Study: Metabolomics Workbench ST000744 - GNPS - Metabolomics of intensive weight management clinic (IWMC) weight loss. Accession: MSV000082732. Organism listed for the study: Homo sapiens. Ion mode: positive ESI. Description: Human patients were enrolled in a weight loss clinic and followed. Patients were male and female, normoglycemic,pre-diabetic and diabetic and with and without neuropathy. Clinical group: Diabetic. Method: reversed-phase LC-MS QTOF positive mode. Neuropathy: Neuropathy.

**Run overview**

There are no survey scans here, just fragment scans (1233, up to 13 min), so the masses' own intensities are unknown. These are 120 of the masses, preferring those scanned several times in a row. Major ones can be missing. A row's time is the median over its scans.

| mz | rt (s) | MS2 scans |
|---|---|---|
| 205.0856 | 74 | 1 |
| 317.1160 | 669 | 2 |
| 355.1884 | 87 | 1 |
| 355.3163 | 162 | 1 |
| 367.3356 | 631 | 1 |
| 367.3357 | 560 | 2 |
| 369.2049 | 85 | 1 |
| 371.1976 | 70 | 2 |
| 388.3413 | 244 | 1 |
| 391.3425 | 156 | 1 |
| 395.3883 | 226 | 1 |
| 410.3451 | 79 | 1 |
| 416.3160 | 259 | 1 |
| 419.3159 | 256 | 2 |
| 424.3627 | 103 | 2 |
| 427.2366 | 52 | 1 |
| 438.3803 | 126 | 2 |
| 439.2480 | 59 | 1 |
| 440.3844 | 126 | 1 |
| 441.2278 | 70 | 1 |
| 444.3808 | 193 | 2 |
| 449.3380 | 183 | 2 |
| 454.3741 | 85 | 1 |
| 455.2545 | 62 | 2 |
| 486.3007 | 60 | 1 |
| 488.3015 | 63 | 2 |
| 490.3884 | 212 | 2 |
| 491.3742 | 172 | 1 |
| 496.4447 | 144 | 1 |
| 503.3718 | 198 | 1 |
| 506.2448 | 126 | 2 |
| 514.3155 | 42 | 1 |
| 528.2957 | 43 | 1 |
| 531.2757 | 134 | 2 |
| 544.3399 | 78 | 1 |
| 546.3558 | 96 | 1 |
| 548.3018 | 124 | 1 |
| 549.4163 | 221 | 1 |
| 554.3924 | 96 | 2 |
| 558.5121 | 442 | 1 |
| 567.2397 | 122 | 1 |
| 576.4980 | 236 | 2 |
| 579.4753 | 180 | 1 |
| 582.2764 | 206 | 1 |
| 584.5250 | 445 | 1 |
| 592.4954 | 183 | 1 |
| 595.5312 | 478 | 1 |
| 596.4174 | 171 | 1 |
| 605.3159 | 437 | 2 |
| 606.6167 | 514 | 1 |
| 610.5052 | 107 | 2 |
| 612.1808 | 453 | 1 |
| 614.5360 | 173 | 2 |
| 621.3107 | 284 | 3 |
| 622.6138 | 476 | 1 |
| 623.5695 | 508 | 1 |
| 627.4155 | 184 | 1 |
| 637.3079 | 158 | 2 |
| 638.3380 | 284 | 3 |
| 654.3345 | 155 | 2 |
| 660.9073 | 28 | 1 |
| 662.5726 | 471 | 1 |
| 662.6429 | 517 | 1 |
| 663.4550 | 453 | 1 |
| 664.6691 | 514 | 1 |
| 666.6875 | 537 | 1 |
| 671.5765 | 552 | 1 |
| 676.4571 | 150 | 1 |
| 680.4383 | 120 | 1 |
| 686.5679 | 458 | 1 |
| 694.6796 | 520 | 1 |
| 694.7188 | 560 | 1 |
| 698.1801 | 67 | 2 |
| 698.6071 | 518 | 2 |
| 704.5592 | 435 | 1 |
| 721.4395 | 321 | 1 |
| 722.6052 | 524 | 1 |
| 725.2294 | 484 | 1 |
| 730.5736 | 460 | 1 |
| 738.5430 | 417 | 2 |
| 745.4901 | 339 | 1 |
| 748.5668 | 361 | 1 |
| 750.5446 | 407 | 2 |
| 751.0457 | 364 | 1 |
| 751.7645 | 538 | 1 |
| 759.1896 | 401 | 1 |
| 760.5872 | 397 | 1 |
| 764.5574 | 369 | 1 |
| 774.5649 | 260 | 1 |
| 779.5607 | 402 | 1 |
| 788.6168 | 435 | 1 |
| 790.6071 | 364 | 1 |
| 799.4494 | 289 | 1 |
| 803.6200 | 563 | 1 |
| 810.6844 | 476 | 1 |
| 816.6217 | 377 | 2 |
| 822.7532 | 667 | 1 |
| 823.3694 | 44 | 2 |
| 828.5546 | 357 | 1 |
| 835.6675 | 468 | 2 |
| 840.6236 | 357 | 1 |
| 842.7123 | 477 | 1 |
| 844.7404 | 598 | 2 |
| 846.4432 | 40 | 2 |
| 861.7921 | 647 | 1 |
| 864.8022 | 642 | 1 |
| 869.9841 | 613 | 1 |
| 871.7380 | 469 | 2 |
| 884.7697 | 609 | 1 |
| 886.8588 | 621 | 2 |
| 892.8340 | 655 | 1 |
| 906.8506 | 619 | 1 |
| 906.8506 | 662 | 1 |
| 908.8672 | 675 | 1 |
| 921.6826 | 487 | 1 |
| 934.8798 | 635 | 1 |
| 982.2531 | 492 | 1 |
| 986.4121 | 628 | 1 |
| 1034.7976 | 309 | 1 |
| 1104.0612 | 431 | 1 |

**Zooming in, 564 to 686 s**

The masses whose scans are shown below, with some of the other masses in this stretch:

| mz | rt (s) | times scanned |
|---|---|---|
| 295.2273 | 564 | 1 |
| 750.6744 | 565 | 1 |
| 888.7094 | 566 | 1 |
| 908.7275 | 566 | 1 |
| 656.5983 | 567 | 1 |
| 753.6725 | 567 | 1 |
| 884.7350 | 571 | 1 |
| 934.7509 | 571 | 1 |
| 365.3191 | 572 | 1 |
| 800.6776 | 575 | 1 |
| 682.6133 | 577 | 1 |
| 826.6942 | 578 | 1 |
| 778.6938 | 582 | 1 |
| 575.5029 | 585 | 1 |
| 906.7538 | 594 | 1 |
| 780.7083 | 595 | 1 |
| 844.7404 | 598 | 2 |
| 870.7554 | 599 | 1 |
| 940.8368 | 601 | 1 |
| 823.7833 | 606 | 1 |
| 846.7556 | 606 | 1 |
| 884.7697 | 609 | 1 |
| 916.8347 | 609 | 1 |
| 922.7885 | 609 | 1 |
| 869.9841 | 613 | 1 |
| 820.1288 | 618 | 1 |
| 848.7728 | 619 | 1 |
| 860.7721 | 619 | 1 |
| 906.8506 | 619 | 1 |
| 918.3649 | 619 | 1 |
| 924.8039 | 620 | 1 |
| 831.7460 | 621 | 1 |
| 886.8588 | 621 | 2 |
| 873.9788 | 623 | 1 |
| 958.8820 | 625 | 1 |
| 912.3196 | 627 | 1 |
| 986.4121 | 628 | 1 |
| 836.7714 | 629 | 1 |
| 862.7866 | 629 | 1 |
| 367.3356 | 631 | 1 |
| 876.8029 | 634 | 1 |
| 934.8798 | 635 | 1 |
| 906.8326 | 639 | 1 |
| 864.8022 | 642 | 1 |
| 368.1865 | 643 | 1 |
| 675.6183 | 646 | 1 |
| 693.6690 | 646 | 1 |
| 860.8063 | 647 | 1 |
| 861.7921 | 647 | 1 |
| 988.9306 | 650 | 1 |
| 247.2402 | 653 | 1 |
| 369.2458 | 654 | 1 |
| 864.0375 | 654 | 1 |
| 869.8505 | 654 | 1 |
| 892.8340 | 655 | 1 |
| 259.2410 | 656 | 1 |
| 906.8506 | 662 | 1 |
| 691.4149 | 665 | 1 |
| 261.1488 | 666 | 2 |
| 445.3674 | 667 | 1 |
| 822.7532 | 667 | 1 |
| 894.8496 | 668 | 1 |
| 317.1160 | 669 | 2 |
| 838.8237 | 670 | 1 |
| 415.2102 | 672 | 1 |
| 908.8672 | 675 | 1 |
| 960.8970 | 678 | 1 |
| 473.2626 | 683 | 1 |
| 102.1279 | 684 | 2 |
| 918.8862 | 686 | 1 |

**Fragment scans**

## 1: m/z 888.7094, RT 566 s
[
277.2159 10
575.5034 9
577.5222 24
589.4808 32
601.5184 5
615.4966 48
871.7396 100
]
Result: Ion formula C57H94NO6+; adduct and structure open. Confidence 0.98. Likely class: Glycerolipids.
Peaks: 277.2159 C18H29O2+; 575.5034 C37H67O4+; 577.5222 C40H67NO+•; 589.4808 C37H65O5+; 601.5184 C39H69O4+; 615.4966 C39H67O5+

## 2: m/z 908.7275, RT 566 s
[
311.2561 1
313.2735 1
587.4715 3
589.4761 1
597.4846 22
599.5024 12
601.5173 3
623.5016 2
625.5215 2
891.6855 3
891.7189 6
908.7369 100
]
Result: C57H98NO7+; most likely C57H94O7 as [M+NH4]+. No structure assigned. Confidence 0.92. Likely class: Glycerolipids.
Peaks: 311.2561 C19H35O3+; 313.2735 C19H37O3+; 597.4846 C39H65O4+; 599.5024 C39H67O4+; 601.5173 C39H69O4+; 623.5016 C41H67O4+; 625.5215 C41H69O4+; 908.7369 C57H98NO7+ precursor

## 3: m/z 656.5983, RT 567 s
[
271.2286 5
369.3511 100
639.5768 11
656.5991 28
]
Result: C43H78NO3+; most likely C43H74O3 as [M+NH4]+. No structure assigned. Confidence 0.76. Likely class: Steroids and steroid derivatives.
Peaks: 369.3511 C27H45+; 656.5991 C43H78NO3+ precursor

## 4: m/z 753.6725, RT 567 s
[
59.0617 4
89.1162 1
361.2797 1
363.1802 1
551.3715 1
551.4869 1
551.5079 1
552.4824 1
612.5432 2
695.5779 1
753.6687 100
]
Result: Ion formula C45H89N2O6+; adduct and structure open. This ion alone may not settle the call.

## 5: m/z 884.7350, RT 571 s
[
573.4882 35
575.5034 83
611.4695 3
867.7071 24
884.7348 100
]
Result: Ion formula probably C55H98NO7+.
Peaks: 573.4882 C37H65O4+; 575.5034 C37H67O4+; 611.4695 C39H63O5+; 867.7071 C55H95O7+ (NH3 lost); 884.7348 C55H98NO7+ precursor

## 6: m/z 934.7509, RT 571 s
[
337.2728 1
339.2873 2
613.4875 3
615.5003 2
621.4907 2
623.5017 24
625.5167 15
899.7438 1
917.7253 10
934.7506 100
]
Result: C59H100NO7+; most likely C59H96O7 as [M+NH4]+. No structure assigned. Confidence 0.89. Likely class: Glycerolipids.
Peaks: 337.2728 C21H37O3+; 339.2873 C21H39O3+; 623.5017 C41H67O4+; 625.5167 C41H69O4+; 917.7253 C59H97O7+ (NH3 lost); 934.7506 C59H100NO7+ precursor

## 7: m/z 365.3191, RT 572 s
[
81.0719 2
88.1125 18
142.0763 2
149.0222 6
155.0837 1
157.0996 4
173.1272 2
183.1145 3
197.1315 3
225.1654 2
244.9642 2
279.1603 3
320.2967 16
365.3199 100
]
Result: Mass differences fit CH3NO to 320.2967. Fragments with one fitting formula: 88.1125 C5H14N+. No formula scored well. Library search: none.

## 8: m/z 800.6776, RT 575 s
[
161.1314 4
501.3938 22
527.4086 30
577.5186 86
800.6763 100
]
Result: Ion formula probably C50H90NO6+.
Peaks: 161.1314 C12H17+; 501.3938 C32H53O4+; 527.4086 C34H55O4+; 577.5186 C37H69O4+; 800.6763 C50H90NO6+ precursor

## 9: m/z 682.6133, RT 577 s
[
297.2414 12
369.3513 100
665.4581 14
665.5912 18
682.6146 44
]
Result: Probably CE 18:2;O, C45H76O3, as [M+NH4]+. A better scan would help confirm this. Confidence 0.88.
Peaks: 297.2414 C18H33O3+; 369.3513 C27H45+; 682.6146 C45H80NO3+ precursor

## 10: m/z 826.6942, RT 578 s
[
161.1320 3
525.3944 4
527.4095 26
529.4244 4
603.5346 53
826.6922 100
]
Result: Ion formula probably C52H92NO6+.
Peaks: 161.1320 C12H17+; 525.3944 C34H53O4+; 527.4095 C34H55O4+; 529.4244 C34H57O4+; 603.5346 C39H71O4+; 826.6922 C52H92NO6+ precursor

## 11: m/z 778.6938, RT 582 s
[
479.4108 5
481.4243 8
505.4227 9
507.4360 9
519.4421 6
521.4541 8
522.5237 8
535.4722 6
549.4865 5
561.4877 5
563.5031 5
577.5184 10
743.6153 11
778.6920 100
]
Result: Ion formula C48H92NO6+; adduct and structure open. Confidence 1.00. Likely class: Glycerolipids.
Peaks: 479.4108 C30H55O4+; 481.4243 C30H57O4+; 505.4227 C32H57O4+; 519.4421 C33H59O4+; 521.4541 C33H61O4+; 522.5237 C34H68NO2+; 535.4722 C34H63O4+; 549.4865 C35H65O4+; 561.4877 C36H65O4+; 563.5031 C36H67O4+; 577.5184 C37H69O4+; 778.6920 C48H92NO6+ precursor

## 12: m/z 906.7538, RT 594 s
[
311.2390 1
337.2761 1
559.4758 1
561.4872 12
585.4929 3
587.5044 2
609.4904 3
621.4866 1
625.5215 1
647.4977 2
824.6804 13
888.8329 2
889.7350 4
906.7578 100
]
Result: Ion formula C58H100NO6+; adduct and structure open. Confidence 0.99. Likely class: Glycerolipids.
Peaks: 561.4872 C36H65O4+; 587.5044 C38H67O4+; 609.4904 C40H65O4+; 621.4866 C41H65O4+; 625.5215 C41H69O4+; 906.7578 C58H100NO6+ precursor

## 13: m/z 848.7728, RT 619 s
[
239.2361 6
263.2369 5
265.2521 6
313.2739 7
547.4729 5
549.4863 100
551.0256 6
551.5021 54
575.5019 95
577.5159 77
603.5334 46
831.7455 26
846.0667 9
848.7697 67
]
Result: Lipid: TG 50:2 (C53H98O6, [M+NH4]+). Sum composition; the individual chains are not resolved.
Peaks: 239.2361 C16H31O+; 263.2369 C18H31O+; 265.2521 C18H33O+; 313.2739 C19H37O3+; 547.4729 C35H63O4+; 549.4863 C35H65O4+; 551.5021 C35H67O4+; 575.5019 C37H67O4+; 577.5159 C37H69O4+; 603.5334 C39H71O4+; 831.7455 C53H99O6+ (NH3 lost); 848.7697 C53H102NO6+ precursor

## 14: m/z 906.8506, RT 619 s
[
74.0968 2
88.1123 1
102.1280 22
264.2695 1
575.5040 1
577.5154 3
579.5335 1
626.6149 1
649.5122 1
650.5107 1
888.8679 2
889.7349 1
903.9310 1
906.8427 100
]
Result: Ion formula probably C57H112NO6+. Confidence 0.84. Likely class: Glycerolipids.
Peaks: 264.2695 C18H34N+; 577.5154 C37H69O4+; 579.5335 C37H71O4+; 906.8427 C57H112NO6+ precursor

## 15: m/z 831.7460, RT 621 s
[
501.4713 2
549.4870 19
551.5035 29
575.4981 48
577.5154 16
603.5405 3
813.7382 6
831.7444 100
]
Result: Elutes with scan 13, and the two masses fit one molecule, C53H98O6, as [M+NH4]+ there and [M+H]+ here. The ion is then C53H99O6+.
Peaks: 549.4870 C35H65O4+; 551.5035 C35H67O4+; 577.5154 C37H69O4+; 831.7444 C53H99O6+ precursor

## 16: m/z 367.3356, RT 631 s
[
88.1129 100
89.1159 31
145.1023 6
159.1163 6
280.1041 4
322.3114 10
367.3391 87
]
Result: Fragments with one fitting formula: 159.1163 C12H15+, 88.1129 C5H14N+. No formula scored well. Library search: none.

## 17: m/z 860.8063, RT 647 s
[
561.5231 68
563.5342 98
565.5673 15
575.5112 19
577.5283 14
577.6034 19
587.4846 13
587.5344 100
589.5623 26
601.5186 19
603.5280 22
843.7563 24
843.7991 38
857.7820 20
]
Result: Ion formula C55H106NO5+; adduct and structure open. A better scan would help confirm this.

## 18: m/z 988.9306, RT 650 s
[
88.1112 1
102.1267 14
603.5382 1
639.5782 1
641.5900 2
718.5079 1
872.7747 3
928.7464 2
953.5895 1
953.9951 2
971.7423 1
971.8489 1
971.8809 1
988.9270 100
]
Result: Ion formula probably C63H122NO6+. Confidence 0.73.

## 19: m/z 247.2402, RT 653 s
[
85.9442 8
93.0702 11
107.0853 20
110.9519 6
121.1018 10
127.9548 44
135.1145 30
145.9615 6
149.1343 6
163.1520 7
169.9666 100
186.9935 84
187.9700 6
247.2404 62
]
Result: Ion formula probably C16H32Na+. The call may need more than this one scan. Much of the strong signal is not assigned to this ion.

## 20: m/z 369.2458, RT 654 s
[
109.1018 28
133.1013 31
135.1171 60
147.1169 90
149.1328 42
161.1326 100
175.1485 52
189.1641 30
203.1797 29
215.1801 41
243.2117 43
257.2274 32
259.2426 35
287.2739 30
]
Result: Fragments with one fitting formula: 161.1326 C12H17+, 149.1328 C11H17+, 147.1169 C11H15+, 135.1171 C10H15+, 133.1013 C10H13+, 109.1018 C8H13+. Ranked ion formulas (unconfirmed): C21H37O3S+ 0.24. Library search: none.

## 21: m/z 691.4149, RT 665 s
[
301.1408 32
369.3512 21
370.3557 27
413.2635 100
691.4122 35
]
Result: Ion formula probably C40H60NaO8+. Confidence 0.68.
Peaks: 301.1408 C16H22NaO4+; 369.3512 C27H45+; 413.2635 C24H38NaO4+; 691.4122 C40H60NaO8+ precursor

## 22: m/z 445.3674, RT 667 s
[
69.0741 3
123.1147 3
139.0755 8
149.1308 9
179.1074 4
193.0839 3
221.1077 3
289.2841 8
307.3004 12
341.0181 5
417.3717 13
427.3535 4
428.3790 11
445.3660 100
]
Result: Ion formula probably C29H49O3+.

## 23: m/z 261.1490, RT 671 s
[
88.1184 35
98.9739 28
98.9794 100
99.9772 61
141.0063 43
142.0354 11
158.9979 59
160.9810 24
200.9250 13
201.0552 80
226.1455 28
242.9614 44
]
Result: Ion formula probably C16H21O3+. This ion alone may not settle the call.

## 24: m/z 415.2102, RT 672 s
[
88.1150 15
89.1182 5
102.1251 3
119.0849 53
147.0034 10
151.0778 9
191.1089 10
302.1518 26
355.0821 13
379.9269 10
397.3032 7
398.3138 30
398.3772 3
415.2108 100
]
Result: Ion formula probably C22H32NaO6+.

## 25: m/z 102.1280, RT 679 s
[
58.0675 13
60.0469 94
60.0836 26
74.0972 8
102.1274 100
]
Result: Ion formula probably C6H16N+. Much of the strong signal is not assigned to this ion.

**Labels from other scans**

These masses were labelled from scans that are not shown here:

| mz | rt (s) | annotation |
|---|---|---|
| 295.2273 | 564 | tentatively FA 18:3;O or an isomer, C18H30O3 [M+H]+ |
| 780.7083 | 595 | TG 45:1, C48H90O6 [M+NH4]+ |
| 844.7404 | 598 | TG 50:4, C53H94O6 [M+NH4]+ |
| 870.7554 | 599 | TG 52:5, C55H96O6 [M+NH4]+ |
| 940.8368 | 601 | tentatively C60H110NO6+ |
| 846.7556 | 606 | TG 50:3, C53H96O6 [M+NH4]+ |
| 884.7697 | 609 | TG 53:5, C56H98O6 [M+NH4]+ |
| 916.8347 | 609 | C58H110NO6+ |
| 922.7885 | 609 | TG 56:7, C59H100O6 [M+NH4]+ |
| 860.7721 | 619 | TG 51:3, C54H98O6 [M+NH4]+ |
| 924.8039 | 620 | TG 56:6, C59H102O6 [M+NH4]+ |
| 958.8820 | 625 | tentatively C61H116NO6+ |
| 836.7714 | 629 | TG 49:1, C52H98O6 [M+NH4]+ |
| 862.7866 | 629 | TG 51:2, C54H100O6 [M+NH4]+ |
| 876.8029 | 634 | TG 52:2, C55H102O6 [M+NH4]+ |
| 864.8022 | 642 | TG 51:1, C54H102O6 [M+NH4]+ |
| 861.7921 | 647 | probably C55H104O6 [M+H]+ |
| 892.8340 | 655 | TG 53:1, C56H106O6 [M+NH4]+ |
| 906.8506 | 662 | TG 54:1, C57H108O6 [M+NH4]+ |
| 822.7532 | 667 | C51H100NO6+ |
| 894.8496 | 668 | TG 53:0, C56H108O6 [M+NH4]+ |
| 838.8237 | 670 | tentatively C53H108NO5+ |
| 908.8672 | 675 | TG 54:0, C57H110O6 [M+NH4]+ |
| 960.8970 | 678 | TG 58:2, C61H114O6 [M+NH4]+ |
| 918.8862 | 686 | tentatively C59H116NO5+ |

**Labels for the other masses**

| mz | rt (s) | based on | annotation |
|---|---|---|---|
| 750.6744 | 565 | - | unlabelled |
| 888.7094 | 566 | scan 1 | C57H94NO6+ |
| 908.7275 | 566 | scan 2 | probably C57H94O7 [M+NH4]+ |
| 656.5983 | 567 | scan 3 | probably C43H74O3 [M+NH4]+ |
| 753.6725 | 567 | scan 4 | probably C45H89N2O6+ |
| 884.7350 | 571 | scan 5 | tentatively C55H98NO7+ |
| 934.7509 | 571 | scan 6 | probably C59H96O7 [M+NH4]+ |
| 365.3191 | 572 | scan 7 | unlabelled |
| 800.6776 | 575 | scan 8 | tentatively C50H90NO6+ |
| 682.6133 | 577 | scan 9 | likely CE 18:2;O, C45H76O3 [M+NH4]+ |
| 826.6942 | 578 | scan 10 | tentatively C52H92NO6+ |
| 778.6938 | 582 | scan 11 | C48H92NO6+ |
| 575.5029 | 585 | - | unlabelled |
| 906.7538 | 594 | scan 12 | C58H100NO6+ |
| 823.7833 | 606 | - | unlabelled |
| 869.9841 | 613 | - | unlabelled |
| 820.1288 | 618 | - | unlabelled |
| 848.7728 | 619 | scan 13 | TG 50:2, C53H98O6 [M+NH4]+ |
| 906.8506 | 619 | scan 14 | tentatively C57H112NO6+ |
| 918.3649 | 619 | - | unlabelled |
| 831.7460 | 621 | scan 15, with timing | probably [M+H]+ of the molecule that gives 848.7728 (TG 50:2) |
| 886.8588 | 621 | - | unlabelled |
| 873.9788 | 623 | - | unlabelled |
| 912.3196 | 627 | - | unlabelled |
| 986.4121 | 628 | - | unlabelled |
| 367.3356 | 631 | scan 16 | unlabelled |
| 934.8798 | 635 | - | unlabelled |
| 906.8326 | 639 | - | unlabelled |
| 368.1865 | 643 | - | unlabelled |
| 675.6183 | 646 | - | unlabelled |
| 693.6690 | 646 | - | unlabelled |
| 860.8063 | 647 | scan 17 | probably C55H106NO5+ |
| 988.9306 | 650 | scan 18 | tentatively C63H122NO6+ |
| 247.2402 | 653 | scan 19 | tentatively C16H32Na+ (the spectrum may be mixed) |
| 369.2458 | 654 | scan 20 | unlabelled |
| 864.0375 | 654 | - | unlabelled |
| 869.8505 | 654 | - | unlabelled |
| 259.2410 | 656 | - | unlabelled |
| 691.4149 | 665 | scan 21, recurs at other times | tentatively C40H60NaO8+ (perhaps background, or a peak's tail) |
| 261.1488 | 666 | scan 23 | tentatively C16H21O3+ |
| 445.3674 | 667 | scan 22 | tentatively C29H49O3+ |
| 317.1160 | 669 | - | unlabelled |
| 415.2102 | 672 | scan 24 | tentatively C22H32NaO6+ |
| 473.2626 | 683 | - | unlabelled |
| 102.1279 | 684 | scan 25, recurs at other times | tentatively C6H16N+ (the spectrum may be mixed) (perhaps background, or a peak's tail) |

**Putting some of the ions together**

- At 619 s, 2 masses probably come from one molecule, TG 50:2 (C53H98O6): 848.7728 [M+NH4]+ and 831.7460 [M+H]+.